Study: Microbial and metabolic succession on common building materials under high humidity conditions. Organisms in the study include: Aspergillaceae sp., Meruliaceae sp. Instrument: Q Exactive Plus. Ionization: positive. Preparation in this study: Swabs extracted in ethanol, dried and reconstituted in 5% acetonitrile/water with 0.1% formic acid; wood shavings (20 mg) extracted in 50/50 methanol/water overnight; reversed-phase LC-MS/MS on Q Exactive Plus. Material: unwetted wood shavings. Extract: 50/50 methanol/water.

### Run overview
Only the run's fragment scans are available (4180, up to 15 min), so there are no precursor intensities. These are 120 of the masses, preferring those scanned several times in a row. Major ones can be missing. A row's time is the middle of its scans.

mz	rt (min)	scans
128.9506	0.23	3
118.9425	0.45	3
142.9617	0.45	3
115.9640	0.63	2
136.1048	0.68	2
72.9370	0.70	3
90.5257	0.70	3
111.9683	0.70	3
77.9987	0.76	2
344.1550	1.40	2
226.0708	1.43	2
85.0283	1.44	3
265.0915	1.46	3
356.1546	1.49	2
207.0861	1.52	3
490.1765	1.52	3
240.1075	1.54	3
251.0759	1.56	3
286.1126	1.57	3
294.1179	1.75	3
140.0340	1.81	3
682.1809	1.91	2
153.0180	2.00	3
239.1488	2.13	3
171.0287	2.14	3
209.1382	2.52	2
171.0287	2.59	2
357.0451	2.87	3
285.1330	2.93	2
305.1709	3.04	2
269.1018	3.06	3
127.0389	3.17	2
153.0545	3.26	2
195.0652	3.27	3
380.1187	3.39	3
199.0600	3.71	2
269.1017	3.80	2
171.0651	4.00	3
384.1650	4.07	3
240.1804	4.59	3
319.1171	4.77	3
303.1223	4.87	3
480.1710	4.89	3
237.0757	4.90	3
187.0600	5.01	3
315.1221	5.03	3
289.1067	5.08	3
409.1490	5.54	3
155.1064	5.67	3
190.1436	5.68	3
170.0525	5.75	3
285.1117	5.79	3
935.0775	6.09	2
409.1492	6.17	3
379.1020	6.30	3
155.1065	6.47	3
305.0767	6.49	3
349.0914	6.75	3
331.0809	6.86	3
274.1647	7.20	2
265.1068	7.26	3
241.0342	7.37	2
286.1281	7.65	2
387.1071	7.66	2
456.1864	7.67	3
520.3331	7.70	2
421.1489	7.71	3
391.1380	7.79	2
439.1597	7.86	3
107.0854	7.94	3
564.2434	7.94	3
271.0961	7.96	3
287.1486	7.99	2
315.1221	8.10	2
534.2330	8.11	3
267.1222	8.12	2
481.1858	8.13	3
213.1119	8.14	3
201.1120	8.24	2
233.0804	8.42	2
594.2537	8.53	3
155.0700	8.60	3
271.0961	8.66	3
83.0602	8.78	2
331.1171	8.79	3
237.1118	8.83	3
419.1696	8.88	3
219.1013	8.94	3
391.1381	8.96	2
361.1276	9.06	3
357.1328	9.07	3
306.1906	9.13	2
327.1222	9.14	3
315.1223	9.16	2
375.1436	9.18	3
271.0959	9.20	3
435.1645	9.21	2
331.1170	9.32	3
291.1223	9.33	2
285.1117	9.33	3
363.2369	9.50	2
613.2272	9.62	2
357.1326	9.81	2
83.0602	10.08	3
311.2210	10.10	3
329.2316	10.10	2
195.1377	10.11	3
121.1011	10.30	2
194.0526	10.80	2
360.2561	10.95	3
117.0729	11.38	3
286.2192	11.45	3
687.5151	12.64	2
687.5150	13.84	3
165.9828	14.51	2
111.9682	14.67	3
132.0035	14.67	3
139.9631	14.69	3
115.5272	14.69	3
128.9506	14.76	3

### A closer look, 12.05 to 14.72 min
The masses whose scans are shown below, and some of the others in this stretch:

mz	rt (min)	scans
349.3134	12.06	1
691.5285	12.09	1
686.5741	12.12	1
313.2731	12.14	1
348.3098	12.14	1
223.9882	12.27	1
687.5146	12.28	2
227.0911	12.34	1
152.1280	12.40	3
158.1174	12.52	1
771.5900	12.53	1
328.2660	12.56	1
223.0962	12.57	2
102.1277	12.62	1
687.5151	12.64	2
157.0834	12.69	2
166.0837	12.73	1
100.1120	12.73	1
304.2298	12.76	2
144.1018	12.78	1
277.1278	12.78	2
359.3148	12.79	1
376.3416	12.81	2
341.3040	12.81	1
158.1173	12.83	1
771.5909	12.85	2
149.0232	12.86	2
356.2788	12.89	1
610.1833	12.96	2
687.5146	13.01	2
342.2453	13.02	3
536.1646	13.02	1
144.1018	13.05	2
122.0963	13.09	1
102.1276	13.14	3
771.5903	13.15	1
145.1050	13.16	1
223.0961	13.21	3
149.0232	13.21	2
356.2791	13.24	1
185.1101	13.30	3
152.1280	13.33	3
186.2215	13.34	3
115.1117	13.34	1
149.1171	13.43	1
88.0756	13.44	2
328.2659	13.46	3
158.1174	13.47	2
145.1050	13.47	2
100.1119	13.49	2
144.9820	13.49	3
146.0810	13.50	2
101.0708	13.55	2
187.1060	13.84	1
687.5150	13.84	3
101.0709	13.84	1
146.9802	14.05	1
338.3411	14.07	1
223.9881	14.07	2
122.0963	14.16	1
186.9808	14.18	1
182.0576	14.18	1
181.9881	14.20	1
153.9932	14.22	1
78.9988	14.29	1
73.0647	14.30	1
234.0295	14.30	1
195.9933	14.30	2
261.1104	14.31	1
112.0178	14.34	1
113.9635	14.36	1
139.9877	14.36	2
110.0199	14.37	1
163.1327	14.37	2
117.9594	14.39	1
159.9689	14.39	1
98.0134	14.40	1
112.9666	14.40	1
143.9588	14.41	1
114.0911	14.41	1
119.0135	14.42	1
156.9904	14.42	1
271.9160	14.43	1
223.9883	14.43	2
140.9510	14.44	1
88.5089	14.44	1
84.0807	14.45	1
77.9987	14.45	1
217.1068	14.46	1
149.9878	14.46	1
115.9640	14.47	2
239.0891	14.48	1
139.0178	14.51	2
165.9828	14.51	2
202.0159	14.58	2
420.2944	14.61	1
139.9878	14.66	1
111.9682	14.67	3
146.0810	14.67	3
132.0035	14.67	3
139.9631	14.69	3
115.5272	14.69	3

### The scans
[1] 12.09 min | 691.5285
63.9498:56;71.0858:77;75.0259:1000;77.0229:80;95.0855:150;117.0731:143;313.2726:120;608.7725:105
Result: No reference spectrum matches. Formula candidates: C37H75N2O7S+ 0.08. Small ions: 95.0855 C7H11+, 77.0229 C2H5O3+, 71.0858 C5H11+.

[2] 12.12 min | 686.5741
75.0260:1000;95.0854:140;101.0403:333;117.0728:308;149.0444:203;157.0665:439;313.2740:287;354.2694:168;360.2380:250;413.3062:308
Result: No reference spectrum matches. No confident formula. Small ions: 95.0854 C7H11+.

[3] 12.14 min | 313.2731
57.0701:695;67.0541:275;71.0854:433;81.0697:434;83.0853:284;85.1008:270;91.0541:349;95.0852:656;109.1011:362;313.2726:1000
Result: Composition C19H37O3+; not identified further. Class: Glycerolipids.
Peak assignments:
- 313.2726 C19H37O3+ (precursor)
- 109.1011 C8H13+
- 95.0852 C7H11+
- 91.0541 C7H7+
- 85.1008 C6H13+
- 83.0853 C6H11+
- 81.0697 C6H9+
- 71.0854 C5H11+
- 67.0541 C5H7+
- 57.0701 C4H9+

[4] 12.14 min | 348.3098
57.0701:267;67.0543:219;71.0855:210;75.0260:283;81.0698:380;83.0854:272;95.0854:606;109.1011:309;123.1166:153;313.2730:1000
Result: Tentative: MG 16:0 (C19H38O4, [M+NH4]+).
Peak assignments:
- 313.2730 C19H37O3+
- 123.1166 C9H15+
- 109.1011 C8H13+
- 95.0854 C7H11+
- 83.0854 C6H11+
- 81.0698 C6H9+
- 71.0855 C5H11+

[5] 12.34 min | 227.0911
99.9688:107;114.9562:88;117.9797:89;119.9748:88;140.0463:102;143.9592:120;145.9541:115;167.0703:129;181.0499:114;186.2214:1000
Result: C11H15O5+; most likely C11H14O5 as [M+H]+. No structure assigned. Much of the strong signal is not assigned to this ion.

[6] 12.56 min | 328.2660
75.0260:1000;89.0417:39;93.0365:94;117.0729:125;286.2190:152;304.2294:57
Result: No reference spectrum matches. Formula candidates: C19H38NOS+ 0.57. If right, neutral C19H37NOS, [M+H]+. Under C19H38NOS+: peaks explained: 286.2190 C16H32NOS+, 117.0729 C6H13S+, 93.0365 C3H9OS+, 75.0260 C3H7S+. Precursor loses C3H6 to 286.2190.

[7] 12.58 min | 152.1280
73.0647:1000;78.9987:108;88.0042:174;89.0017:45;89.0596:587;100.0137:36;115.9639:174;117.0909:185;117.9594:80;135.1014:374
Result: [M+NH4]+ of C6H14O3; best candidate, uncertain: 2-(2-Ethoxyethoxy)ethanol, CCOCCOCCO.
Structure candidates for C6H14O3 [M+NH4]+, most likely first:
- 2-(2-Ethoxyethoxy)ethanol, CCOCCOCCO (67%)
- something else (33%)
Peak assignments:
- 135.1014 C6H15O3+
- 117.0909 C6H13O2+
- 89.0596 C4H9O2+
- 73.0647 C4H9O+

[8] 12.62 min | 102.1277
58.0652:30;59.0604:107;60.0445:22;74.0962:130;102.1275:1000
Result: [M+H]+ of C6H15N; best candidate, uncertain: Triethylamine, CCN(CC)CC. Class: Organonitrogen compounds.
Structure candidates for C6H15N [M+H]+, most likely first:
- Triethylamine, CCN(CC)CC (61%)
- hexylamine, CCCCCCN (3%)
- something else (36%)
Peak assignments:
- 102.1275 C6H16N+ (precursor)
- 74.0962 C4H12N+
- 58.0652 C3H8N+

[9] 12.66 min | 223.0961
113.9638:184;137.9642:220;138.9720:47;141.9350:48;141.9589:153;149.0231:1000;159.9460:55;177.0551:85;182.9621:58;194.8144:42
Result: [M+H]+ of C12H14O4; best candidate, uncertain: Diethyl phthalate, CCOC(=O)c1ccccc1C(=O)OCC. Class: Benzene and substituted derivatives.
Structure candidates for C12H14O4 [M+H]+, most likely first:
- Diethyl phthalate, CCOC(=O)c1ccccc1C(=O)OCC (62%)
- something else (38%)
Peak assignments:
- 177.0551 C10H9O3+
- 149.0231 C8H5O3+

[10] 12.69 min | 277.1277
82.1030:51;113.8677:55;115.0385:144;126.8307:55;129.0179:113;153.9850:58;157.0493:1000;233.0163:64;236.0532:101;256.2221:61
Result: [M+H]+ of C12H20O7, probably Triethyl citrate, CCOC(=O)CC(O)(CC(=O)OCC)C(=O)OCC. Class: Carboxylic acids and derivatives. This scan alone may not settle the call.
Structure candidates for C12H20O7 [M+H]+, most likely first:
- Triethyl citrate, CCOC(=O)CC(O)(CC(=O)OCC)C(=O)OCC (89%)
- something else (11%)
Peak assignments:
- 157.0493 C7H9O4+
- 129.0179 C5H5O4+
- 115.0385 C5H7O3+

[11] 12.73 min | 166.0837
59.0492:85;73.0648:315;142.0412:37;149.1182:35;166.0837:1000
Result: C7H13NNaO2+; most likely C7H13NO2 as [M+Na]+. No structure assigned. This ion alone may not settle the call.
Peak assignments:
- 166.0837 C7H13NNaO2+ (precursor)
- 73.0648 C4H9O+
- 59.0492 C3H7O+

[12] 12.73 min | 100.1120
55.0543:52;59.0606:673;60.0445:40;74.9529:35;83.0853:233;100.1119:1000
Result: Composition C6H14N+; not identified further.

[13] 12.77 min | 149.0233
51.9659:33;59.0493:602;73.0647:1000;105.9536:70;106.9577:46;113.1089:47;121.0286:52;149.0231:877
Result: Composition C8H5O3+; not identified further. This scan alone may not settle the call. Much of the strong signal is not assigned to this ion.

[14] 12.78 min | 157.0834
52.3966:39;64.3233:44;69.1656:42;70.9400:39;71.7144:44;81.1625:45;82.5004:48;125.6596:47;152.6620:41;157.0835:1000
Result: Best ion formula, uncertain: C6H14NaO3+. This ion alone may not settle the call.

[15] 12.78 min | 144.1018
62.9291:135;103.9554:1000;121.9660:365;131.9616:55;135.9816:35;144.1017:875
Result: Best ion formula, uncertain: C7H14NO2+. Much of the strong signal is not assigned to this ion.

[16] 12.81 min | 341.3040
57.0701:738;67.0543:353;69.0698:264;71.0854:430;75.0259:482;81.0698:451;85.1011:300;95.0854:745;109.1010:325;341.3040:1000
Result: Probably MG 18:0, C21H42O4, as [M+H-H2O]+.
Peak assignments:
- 341.3040 C21H41O3+ (precursor)
- 109.1010 C8H13+
- 95.0854 C7H11+
- 85.1011 C6H13+
- 81.0698 C6H9+
- 71.0854 C5H11+
- 69.0698 C5H9+
- 67.0543 C5H7+
- 57.0701 C4H9+

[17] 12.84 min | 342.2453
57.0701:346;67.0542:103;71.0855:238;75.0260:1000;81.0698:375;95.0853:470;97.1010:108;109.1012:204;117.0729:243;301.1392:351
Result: Best ion formula, uncertain: C19H36NO2S+. This ion alone may not settle the call.
Peak assignments:
- 117.0729 C6H13S+
- 109.1012 C8H13+
- 97.1010 C7H13+
- 95.0853 C7H11+
- 81.0698 C6H9+
- 75.0260 C3H7S+
- 71.0855 C5H11+
- 67.0542 C5H7+
- 57.0701 C4H9+

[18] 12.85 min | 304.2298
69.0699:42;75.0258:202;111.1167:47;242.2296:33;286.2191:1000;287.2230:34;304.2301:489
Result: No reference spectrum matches. Formula candidates: C16H34NO2S+ 0.50. Precursor loses H2O to 286.2191.

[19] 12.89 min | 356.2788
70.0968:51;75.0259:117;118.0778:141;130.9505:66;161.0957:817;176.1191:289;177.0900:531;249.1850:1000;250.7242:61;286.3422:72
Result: Best ion formula, uncertain: C20H38NO4+.
Peak assignments:
- 177.0900 C11H13O2+
- 176.1191 C12H16O+•
- 161.0957 C11H13O+
- 118.0778 C9H10+•

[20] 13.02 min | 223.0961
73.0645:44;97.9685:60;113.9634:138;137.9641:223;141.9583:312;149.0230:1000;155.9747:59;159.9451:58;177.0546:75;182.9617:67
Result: [M+H]+ of C12H14O4; best candidate, uncertain: Diethyl phthalate, CCOC(=O)c1ccccc1C(=O)OCC. Class: Benzene and substituted derivatives.
Structure candidates for C12H14O4 [M+H]+, most likely first:
- Diethyl phthalate, CCOC(=O)c1ccccc1C(=O)OCC (62%)
- something else (38%)
Peak assignments:
- 177.0546 C10H9O3+
- 149.0230 C8H5O3+
- 73.0645 C4H9O+

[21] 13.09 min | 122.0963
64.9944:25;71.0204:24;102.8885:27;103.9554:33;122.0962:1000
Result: Composition C8H12N+; not identified further.

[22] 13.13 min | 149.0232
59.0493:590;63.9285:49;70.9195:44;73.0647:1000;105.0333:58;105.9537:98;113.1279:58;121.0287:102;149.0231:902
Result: Composition C8H5O3+; not identified further. This scan alone may not settle the call. Much of the strong signal is not assigned to this ion.

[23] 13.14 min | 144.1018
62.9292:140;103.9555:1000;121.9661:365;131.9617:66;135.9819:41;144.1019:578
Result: Best ion formula, uncertain: C7H14NO2+. Much of the strong signal is not assigned to this ion.

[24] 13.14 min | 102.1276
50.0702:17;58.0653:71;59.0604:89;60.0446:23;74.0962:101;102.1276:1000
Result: C6H16N+; most likely C6H15N as [M+H]+. No structure assigned.
Structure candidates for C6H15N [M+H]+, most likely first:
- Triethylamine, CCN(CC)CC (52%)
- hexylamine, CCCCCCN (3%)
- something else (45%)
Peak assignments:
- 102.1276 C6H16N+ (precursor)
- 74.0962 C4H12N+
- 58.0653 C3H8N+

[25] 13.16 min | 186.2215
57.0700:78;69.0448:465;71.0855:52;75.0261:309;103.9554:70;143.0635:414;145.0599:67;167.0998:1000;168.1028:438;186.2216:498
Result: Best ion formula, uncertain: C12H28N+. This scan alone may not settle the call. Much of the strong signal is not assigned to this ion.

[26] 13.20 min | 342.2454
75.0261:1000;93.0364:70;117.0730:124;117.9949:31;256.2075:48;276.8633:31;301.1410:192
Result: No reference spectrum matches. Formula candidates: C19H36NO2S+ 0.72. If right, neutral C19H35NO2S, [M+H]+. Under C19H36NO2S+: assigned product ions: 117.0730 C6H13S+, 93.0364 C3H9OS+, 75.0261 C3H7S+.

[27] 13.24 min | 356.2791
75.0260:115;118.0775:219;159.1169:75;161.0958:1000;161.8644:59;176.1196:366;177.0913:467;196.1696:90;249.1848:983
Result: [M+NH4]+ of C20H34O4; best candidate, uncertain: 1,4-bis(2-tert-butylperoxypropan-2-yl)benzene, CC(C)(C)OOC(C)(C)c1ccc(C(C)(C)OOC(C)(C)C)cc1.
Structure candidates for C20H34O4 [M+NH4]+, most likely first:
- 1,4-bis(2-tert-butylperoxypropan-2-yl)benzene, CC(C)(C)OOC(C)(C)c1ccc(C(C)(C)OOC(C)(C)C)cc1 (56%)
- something else (44%)
Peak assignments:
- 196.1696 C12H22NO+
- 177.0913 C11H13O2+
- 176.1196 C12H16O+•
- 161.0958 C11H13O+
- 159.1169 C12H15+
- 118.0775 C9H10+•

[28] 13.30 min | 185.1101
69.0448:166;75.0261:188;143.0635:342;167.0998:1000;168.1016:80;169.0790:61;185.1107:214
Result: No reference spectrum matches. No confident formula. Precursor loses H2O to 167.0998, C3H6 to 143.0635. Small ions: 69.0448 C3H5N2+.

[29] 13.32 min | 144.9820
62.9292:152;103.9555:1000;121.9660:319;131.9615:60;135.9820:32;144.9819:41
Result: Reads as inorganic or metal-containing ion.

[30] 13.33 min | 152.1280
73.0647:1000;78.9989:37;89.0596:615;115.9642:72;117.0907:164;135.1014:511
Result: [M+NH4]+ of C6H14O3, probably 2-(2-Ethoxyethoxy)ethanol, CCOCCOCCO.
Structure candidates for C6H14O3 [M+NH4]+, most likely first:
- 2-(2-Ethoxyethoxy)ethanol, CCOCCOCCO (80%)
- something else (20%)
Peak assignments:
- 135.1014 C6H15O3+
- 117.0907 C6H13O2+
- 89.0596 C4H9O2+
- 73.0647 C4H9O+ (piece *CCOCC)

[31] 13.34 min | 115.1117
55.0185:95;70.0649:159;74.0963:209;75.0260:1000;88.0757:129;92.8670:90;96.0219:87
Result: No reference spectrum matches. No confident formula. Small ions: 74.0963 C4H12N+, 70.0649 C4H8N+. Possible markers: 70.0649 (proline immonium).

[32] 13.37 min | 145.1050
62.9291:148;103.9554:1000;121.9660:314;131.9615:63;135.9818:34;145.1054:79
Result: Best ion formula, uncertain: C7H14NO2+. What was isolated is the M+1 isotope of that ion.

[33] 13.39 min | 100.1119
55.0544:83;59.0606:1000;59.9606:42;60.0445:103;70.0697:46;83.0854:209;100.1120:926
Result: Composition C6H14N+; not identified further.

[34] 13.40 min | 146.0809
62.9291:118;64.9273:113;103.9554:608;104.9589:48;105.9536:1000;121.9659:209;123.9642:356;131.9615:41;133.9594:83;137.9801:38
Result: Best ion formula, uncertain: C6H12NO3+. Much of the strong signal is not assigned to this ion.

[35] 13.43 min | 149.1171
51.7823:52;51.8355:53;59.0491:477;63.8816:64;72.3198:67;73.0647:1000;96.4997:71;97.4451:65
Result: C7H17O3+; most likely C7H16O3 as [M+H]+. No structure assigned. Class: Organooxygen compounds.
Structure candidates for C7H16O3 [M+H]+, most likely first:
- 1-(1-methoxypropan-2-yloxy)propan-2-ol, COCC(C)OCC(C)O (21%)
- 2-(2-methoxypropoxy)propan-1-ol, COC(C)COC(C)CO (3%)
- something else (76%)
Peak assignments:
- 73.0647 C4H9O+
- 59.0491 C3H7O+

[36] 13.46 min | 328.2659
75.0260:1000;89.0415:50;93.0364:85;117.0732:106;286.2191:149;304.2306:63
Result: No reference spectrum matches. Formula candidates: C19H38NOS+ 0.36. Precursor loses C3H6 to 286.2191.

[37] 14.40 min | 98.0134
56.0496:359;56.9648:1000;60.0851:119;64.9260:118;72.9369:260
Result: Reads as inorganic or metal-containing ion. This scan alone may not settle the call.

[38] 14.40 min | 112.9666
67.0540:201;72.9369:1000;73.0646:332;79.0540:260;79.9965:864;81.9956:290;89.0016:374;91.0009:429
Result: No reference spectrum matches. No confident formula.

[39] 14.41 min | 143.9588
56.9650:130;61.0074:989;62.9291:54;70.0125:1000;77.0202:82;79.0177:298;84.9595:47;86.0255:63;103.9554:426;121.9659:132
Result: Reads as inorganic or metal-containing ion. This scan alone may not settle the call.

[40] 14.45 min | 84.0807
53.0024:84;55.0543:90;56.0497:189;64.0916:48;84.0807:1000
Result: Best ion formula, uncertain: C5H10N+.
Structure candidates for C5H9N [M+H]+, most likely first:
- 2-methyl-1-azabicyclo[1.1.1]pentane, CC1C2CN1C2 (8%)
- 1,2,3,6-Tetrahydropyridine, C1=CCNCC1 (7%)
- 2-Methylbutyronitrile, CCC(C)C#N (5%)
- something else (80%)
Peak assignments:
- 84.0807 C5H10N+ (precursor)
- 56.0497 C3H6N+
- 55.0543 C4H7+

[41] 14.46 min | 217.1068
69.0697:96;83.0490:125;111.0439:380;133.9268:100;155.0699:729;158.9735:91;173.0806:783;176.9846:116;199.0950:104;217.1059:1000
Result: [M+H]+ of C10H16O5; best candidate, uncertain: Lactone G (AA-DEG), O=C1CCCCC(=O)OCCOCCO1.
Structure candidates for C10H16O5 [M+H]+, most likely first:
- Lactone G (AA-DEG), O=C1CCCCC(=O)OCCOCCO1 (60%)
- something else (40%)
Peak assignments:
- 217.1059 C10H17O5+ (precursor)
- 173.0806 C8H13O4+
- 155.0699 C8H11O3+
- 111.0439 C6H7O2+
- 83.0490 C5H7O+
- 69.0697 C5H9+

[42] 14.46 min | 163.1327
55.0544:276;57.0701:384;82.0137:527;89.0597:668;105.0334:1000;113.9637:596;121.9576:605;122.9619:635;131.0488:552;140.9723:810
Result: C8H19O3+; most likely C8H18O3 as [M+H]+. No structure assigned. Much of the strong signal is not assigned to this ion.

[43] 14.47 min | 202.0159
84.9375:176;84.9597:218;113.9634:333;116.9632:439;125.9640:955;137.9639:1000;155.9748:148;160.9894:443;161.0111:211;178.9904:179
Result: Reads as inorganic or metal-containing ion.

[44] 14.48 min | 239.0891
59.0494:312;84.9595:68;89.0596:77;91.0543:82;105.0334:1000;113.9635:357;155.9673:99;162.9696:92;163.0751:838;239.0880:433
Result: [M+Na]+ of C10H16O5; best candidate, uncertain: Lactone G (AA-DEG), O=C1CCCCC(=O)OCCOCCO1. This ion alone may not settle the call.
Peak assignments:
- 239.0880 C10H16NaO5+ (precursor)
- 163.0751 C10H11O2+
- 105.0334 C7H5O+
- 91.0543 C7H7+
- 89.0596 C4H9O2+
- 59.0494 C3H7O+

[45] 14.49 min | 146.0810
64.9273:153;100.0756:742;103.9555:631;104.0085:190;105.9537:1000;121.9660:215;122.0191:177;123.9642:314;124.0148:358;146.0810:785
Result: Best ion formula, uncertain: C6H12NO3+. Much of the strong signal is not assigned to this ion.

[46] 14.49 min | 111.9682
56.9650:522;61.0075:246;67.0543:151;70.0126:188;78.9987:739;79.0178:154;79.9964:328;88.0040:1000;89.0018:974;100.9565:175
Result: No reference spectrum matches. No confident formula.

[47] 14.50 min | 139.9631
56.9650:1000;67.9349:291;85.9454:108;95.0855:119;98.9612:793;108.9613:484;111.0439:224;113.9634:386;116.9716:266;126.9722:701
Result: Reads as inorganic or metal-containing ion.

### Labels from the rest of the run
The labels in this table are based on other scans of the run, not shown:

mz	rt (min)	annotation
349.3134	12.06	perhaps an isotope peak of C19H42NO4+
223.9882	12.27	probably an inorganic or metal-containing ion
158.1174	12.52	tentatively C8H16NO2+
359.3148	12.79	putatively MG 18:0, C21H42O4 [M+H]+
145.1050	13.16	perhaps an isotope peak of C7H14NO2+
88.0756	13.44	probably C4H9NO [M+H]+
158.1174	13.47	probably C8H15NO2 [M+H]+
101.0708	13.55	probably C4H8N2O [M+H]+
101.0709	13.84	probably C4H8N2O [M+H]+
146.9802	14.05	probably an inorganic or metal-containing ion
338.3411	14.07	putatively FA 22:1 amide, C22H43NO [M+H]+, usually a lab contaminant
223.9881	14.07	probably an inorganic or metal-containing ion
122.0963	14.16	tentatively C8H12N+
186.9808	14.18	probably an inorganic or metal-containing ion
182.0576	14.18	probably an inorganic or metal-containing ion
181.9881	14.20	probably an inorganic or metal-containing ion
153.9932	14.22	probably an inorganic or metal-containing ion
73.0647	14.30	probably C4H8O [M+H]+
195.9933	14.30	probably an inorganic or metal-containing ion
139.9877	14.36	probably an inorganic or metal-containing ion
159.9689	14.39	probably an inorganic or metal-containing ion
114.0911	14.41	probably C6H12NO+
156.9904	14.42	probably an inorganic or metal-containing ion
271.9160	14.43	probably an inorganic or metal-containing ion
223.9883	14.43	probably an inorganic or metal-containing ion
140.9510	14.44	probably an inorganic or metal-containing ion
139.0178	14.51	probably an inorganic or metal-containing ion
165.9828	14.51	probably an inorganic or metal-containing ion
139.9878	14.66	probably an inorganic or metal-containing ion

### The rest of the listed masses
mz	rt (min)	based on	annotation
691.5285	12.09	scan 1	unknown
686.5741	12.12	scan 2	unknown
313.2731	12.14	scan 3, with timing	probably [M+H-H2O]+ of the molecule that gives 348.3098 (tentatively MG 16:0 or an isomer)
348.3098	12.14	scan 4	tentatively MG 16:0 or an isomer, C19H38O4 [M+NH4]+
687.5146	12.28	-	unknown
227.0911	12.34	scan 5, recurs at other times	probably C11H14O5 [M+H]+ (the spectrum may be mixed) (perhaps background, or a peak's tail)
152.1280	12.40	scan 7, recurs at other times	tentatively 2-(2-Ethoxyethoxy)ethanol, C6H14O3 [M+NH4]+, usually a lab contaminant (perhaps background, or a peak's tail)
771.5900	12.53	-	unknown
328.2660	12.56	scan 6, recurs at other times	unknown (perhaps background, or a peak's tail)
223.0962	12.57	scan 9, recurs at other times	tentatively Diethyl phthalate, C12H14O4 [M+H]+, usually a lab contaminant (perhaps background, or a peak's tail)
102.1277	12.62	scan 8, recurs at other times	tentatively Triethylamine, C6H15N [M+H]+, usually a lab contaminant (perhaps background, or a peak's tail)
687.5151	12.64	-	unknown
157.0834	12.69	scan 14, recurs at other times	tentatively C6H14NaO3+ (perhaps background, or a peak's tail)
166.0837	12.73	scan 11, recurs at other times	probably C7H13NO2 [M+Na]+ (perhaps background, or a peak's tail)
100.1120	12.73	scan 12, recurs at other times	probably C6H14N+ (perhaps background, or a peak's tail)
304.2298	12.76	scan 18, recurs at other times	unknown (perhaps background, or a peak's tail)
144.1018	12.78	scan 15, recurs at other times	tentatively C7H14NO2+ (the spectrum may be mixed) (perhaps background, or a peak's tail)
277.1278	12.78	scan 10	likely Triethyl citrate, C12H20O7 [M+H]+, usually a lab contaminant
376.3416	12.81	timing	probably [M+NH4]+ of the molecule that gives 359.3148 (putatively MG 18:0)
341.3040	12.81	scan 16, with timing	probably [M+H-H2O]+ of the molecule that gives 359.3148 (putatively MG 18:0)
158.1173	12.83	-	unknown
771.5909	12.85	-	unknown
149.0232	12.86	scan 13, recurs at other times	probably C8H5O3+ (the spectrum may be mixed) (perhaps background, or a peak's tail)
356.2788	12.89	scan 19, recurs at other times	tentatively C20H38NO4+ (perhaps background, or a peak's tail)
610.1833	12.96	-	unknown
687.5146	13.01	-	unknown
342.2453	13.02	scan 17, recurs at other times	tentatively C19H36NO2S+ (perhaps background, or a peak's tail)
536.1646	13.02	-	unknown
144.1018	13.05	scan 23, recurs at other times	tentatively C7H14NO2+ (the spectrum may be mixed) (perhaps background, or a peak's tail)
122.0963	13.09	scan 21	probably C8H12N+
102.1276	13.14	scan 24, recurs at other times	probably C6H15N [M+H]+ (perhaps background, or a peak's tail)
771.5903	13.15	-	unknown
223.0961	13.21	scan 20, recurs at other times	tentatively Diethyl phthalate, C12H14O4 [M+H]+, usually a lab contaminant (perhaps background, or a peak's tail)
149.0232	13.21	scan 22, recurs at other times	probably C8H5O3+ (the spectrum may be mixed) (perhaps background, or a peak's tail)
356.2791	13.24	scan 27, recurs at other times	tentatively 1,4-bis(2-tert-butylperoxypropan-2-yl)benzene, C20H34O4 [M+NH4]+, usually a lab contaminant (perhaps background, or a peak's tail)
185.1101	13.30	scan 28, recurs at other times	unknown (perhaps background, or a peak's tail)
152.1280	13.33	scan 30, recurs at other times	likely 2-(2-Ethoxyethoxy)ethanol, C6H14O3 [M+NH4]+, usually a lab contaminant (perhaps background, or a peak's tail)
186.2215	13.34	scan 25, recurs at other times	tentatively C12H28N+ (the spectrum may be mixed) (perhaps background, or a peak's tail)
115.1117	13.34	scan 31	unknown
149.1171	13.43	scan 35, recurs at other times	probably C7H16O3 [M+H]+ (perhaps background, or a peak's tail)
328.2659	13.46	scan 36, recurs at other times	unknown (perhaps background, or a peak's tail)
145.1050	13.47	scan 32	perhaps an isotope peak of C7H14NO2+
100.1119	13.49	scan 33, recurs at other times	probably C6H14N+ (perhaps background, or a peak's tail)
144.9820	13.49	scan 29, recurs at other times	probably an inorganic or metal-containing ion (perhaps background, or a peak's tail)
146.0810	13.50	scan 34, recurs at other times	tentatively C6H12NO3+ (the spectrum may be mixed) (perhaps background, or a peak's tail)
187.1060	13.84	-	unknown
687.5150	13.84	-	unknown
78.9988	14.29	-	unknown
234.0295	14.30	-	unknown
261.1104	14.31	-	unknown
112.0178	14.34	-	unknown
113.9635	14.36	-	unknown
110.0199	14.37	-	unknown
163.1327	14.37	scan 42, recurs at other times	probably C8H18O3 [M+H]+ (the spectrum may be mixed) (perhaps background, or a peak's tail)
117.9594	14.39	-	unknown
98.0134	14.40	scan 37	probably an inorganic or metal-containing ion
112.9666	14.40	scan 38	unknown
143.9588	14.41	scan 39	probably an inorganic or metal-containing ion
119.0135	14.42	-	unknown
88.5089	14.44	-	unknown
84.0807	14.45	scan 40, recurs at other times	tentatively C5H10N+ (perhaps background, or a peak's tail)
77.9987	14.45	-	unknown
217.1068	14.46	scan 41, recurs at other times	tentatively Lactone G (AA-DEG), C10H16O5 [M+H]+, usually a lab contaminant (perhaps background, or a peak's tail)
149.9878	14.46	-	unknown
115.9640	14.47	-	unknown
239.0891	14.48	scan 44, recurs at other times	tentatively Lactone G (AA-DEG), C10H16O5 [M+Na]+, usually a lab contaminant (perhaps background, or a peak's tail)
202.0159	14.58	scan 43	probably an inorganic or metal-containing ion
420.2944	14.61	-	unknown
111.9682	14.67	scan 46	unknown
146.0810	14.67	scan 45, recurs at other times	tentatively C6H12NO3+ (the spectrum may be mixed) (perhaps background, or a peak's tail)
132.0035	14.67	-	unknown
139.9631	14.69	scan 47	probably an inorganic or metal-containing ion
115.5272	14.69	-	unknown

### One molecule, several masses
- At 12.14 min, 2 masses probably come from one molecule, tentatively MG 16:0 or an isomer (C19H38O4): 348.3098 [M+NH4]+ and 313.2731 [M+H-H2O]+.
- At 12.79 min, 3 masses probably come from one molecule, putatively MG 18:0 (C21H42O4): 359.3148 [M+H]+, 376.3416 [M+NH4]+ and 341.3040 [M+H-H2O]+.